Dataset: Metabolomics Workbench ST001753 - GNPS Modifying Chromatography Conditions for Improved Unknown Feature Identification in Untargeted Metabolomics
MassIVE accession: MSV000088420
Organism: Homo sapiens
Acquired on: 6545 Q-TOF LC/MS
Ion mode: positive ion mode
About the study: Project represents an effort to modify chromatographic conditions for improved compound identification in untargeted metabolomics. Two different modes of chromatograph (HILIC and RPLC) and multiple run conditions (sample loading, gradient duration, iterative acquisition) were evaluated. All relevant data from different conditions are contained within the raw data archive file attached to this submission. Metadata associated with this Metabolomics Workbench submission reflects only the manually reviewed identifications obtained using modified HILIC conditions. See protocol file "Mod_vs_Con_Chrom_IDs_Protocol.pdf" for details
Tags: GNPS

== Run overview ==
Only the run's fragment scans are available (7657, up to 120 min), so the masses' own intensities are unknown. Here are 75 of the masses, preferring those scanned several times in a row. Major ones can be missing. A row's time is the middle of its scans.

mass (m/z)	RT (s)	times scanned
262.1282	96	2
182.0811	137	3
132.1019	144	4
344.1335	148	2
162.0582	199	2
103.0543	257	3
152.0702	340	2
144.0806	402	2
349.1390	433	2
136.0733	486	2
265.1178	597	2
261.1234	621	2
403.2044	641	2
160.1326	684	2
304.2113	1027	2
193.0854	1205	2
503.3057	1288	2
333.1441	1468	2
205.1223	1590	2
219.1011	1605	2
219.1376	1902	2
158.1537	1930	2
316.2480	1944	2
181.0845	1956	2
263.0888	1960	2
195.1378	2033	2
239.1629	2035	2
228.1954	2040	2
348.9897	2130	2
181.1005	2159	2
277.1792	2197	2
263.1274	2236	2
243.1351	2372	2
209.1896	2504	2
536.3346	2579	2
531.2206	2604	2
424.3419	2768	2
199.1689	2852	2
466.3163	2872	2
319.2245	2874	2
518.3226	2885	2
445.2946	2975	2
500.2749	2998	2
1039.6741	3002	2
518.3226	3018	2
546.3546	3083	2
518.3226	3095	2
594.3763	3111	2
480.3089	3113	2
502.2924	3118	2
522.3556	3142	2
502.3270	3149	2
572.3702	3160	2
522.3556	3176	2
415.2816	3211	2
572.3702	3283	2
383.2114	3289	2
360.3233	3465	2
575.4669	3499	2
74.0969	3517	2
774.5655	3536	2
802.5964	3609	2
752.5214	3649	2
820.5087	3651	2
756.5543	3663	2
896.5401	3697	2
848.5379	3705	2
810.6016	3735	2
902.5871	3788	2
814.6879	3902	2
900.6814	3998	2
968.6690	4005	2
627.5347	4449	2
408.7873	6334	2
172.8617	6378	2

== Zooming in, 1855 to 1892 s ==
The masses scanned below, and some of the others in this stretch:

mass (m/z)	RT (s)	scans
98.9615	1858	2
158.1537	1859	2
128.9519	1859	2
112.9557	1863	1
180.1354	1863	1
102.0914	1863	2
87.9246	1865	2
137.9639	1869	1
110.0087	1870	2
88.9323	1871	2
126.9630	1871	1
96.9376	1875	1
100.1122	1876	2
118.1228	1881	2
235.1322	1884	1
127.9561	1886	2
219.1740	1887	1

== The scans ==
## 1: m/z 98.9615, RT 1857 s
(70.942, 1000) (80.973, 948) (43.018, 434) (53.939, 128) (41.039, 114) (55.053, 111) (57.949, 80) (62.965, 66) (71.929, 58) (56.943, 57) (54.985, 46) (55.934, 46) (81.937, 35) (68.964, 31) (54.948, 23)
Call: Reads as inorganic or metal-containing ion. (p = 0.80)

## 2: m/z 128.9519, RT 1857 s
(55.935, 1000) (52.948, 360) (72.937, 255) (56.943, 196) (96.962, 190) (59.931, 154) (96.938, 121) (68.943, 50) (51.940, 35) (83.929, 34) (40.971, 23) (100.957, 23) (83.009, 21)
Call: Reads as inorganic or metal-containing ion. (p = 0.80)

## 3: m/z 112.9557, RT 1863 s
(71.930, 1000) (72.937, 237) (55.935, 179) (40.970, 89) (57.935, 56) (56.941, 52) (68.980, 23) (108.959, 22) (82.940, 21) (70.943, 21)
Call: Reads as inorganic or metal-containing ion. (p = 0.80)

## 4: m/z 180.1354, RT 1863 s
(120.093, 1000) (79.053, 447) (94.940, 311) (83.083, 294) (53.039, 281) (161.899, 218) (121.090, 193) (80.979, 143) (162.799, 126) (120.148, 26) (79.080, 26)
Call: Tentative composition C9H19NNaO+. Another ion of the same compound would help confirm this. Much of the strong signal is not assigned to this ion.

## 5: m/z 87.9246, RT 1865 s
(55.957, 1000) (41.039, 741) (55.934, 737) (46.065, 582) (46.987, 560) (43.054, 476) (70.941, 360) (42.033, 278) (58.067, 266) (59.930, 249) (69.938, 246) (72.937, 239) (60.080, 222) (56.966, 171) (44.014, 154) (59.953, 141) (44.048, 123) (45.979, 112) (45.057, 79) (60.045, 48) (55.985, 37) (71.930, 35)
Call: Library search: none. No formula scored well. Mass differences fit CO to 59.930.

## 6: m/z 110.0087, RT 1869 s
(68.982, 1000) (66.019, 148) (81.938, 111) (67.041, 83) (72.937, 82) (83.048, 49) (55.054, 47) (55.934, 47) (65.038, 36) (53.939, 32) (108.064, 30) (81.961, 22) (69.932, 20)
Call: Reads as inorganic or metal-containing ion. (p = 0.80)

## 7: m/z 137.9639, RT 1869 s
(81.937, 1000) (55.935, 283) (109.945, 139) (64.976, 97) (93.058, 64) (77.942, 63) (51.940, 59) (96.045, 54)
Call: Reads as inorganic or metal-containing ion. (p = 0.80)

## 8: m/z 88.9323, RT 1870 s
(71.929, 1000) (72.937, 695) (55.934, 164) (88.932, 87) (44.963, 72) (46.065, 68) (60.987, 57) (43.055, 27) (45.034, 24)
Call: Reads as inorganic or metal-containing ion. (p = 0.80)

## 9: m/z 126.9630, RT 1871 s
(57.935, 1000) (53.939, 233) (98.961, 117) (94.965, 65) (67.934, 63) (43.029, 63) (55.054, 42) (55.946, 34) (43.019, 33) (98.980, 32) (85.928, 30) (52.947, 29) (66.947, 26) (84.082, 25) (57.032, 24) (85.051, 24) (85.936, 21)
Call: Reads as inorganic or metal-containing ion. (p = 0.80)

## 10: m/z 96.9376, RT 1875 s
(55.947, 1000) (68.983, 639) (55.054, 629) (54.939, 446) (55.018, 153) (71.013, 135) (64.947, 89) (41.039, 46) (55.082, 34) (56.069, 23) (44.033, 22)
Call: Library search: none. No formula scored well.

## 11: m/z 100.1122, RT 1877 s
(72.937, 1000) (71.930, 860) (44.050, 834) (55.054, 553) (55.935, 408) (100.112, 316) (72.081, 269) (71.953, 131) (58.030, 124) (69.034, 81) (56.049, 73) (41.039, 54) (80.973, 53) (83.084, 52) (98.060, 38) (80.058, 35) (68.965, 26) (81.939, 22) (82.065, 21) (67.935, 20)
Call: C6H14N+; most likely C6H13N as [M+H]+. No structure assigned. Much of the strong signal is not assigned to this ion.

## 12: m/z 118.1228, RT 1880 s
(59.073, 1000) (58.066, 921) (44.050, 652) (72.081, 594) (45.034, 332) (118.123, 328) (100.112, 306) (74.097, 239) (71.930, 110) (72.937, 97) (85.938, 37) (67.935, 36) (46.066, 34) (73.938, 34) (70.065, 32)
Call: [M+H]+ of C6H15NO, probably N,N-Diethylethanolamine, CCN(CC)CCO. (p = 0.80).
Annotated peaks:
  44.050 = C2H6N+ (C4H10O lost)
  45.034 = C2H5O+ (C4H11N lost)
  58.066 = C3H8N+ (C3H8O lost)
  72.081 = C4H10N+ (C2H6O lost)
  74.097 = C4H12N+ (C2H4O lost)
  100.112 = C6H14N+ (H2O lost)
  118.123 = precursor
Ranked candidates for C6H15NO [M+H]+:
  N,N-Diethylethanolamine, CCN(CC)CCO: 0.80
  none of these: 0.20

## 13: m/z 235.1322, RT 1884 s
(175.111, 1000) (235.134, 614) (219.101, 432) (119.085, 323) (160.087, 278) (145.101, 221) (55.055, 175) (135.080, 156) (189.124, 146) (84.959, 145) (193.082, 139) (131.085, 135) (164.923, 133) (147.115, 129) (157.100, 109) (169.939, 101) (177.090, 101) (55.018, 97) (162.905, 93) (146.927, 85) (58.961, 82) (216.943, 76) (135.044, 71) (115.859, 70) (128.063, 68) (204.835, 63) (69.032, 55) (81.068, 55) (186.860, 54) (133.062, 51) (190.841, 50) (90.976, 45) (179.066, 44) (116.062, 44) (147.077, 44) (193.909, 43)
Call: The ion is C14H19O3+. (p = 0.99).
Annotated peaks:
  55.018 = C3H3O+
  55.055 = C4H7+
  119.085 = C9H11+
  131.085 = C10H11+
  135.044 = C8H7O2+
  135.080 = C9H11O+
  145.101 = C11H13+ (C3H6O3 lost)
  160.087 = C11H12O+•
  175.111 = C12H15O+ (C2H4O2 lost)
  177.090 = C11H13O2+ (C3H6O lost)
  219.101 = C13H15O3+ (CH4 lost)
  235.134 = precursor
Ranked candidates:
  CC(=O)OC1CCC2(C)C(C)CC3C(=O)OC32C1 as [M+H-H2O]+: 0.08
  COC(=O)C1=CC2C(C)=CCCC2(C)C(=O)C1 as [M+H]+: 0.06
  none of these: 0.86

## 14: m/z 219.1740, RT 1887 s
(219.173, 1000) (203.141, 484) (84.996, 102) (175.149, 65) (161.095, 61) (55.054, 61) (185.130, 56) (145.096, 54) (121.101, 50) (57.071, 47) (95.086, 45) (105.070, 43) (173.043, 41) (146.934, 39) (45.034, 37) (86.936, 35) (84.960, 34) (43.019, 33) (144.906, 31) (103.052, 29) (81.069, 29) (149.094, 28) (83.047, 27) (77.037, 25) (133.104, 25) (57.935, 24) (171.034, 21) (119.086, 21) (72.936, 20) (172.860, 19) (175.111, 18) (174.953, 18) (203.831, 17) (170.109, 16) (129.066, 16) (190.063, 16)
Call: The ion is C15H23O+.

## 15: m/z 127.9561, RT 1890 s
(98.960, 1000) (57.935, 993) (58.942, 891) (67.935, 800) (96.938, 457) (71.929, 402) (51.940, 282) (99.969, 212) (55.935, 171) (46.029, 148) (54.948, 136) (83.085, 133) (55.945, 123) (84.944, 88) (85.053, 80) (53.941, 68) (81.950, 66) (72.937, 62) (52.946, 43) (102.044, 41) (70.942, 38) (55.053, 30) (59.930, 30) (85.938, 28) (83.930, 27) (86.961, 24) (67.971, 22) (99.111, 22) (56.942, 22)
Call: Reads as inorganic or metal-containing ion. (p = 0.80)

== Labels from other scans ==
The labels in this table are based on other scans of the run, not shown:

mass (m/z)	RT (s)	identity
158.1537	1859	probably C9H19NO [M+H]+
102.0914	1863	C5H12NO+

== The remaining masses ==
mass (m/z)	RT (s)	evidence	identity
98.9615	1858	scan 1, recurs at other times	probably an inorganic or metal-containing ion (perhaps background, or a peak's tail)
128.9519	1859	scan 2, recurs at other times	probably an inorganic or metal-containing ion (perhaps background, or a peak's tail)
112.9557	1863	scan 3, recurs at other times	probably an inorganic or metal-containing ion (perhaps background, or a peak's tail)
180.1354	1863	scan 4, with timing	probably [M+Na]+ of the molecule that gives 158.1537 (C9H19NO)
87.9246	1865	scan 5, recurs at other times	unknown (perhaps background, or a peak's tail)
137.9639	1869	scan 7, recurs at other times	probably an inorganic or metal-containing ion (perhaps background, or a peak's tail)
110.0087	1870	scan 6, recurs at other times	probably an inorganic or metal-containing ion (perhaps background, or a peak's tail)
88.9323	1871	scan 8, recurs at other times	probably an inorganic or metal-containing ion (perhaps background, or a peak's tail)
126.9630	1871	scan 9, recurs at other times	probably an inorganic or metal-containing ion (perhaps background, or a peak's tail)
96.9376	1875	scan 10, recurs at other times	unknown (perhaps background, or a peak's tail)
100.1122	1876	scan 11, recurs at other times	probably C6H13N [M+H]+ (the spectrum may be mixed) (perhaps background, or a peak's tail)
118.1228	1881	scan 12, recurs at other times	likely N,N-Diethylethanolamine, C6H15NO [M+H]+, usually a lab contaminant (perhaps background, or a peak's tail)
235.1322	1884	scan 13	C14H19O3+
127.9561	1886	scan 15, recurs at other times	probably an inorganic or metal-containing ion (perhaps background, or a peak's tail)
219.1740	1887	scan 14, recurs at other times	probably C15H23O+ (perhaps background, or a peak's tail)

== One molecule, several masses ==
- At 1859 s, 2 masses probably come from one molecule, C9H19NO: 158.1537 [M+H]+ and 180.1354 [M+Na]+.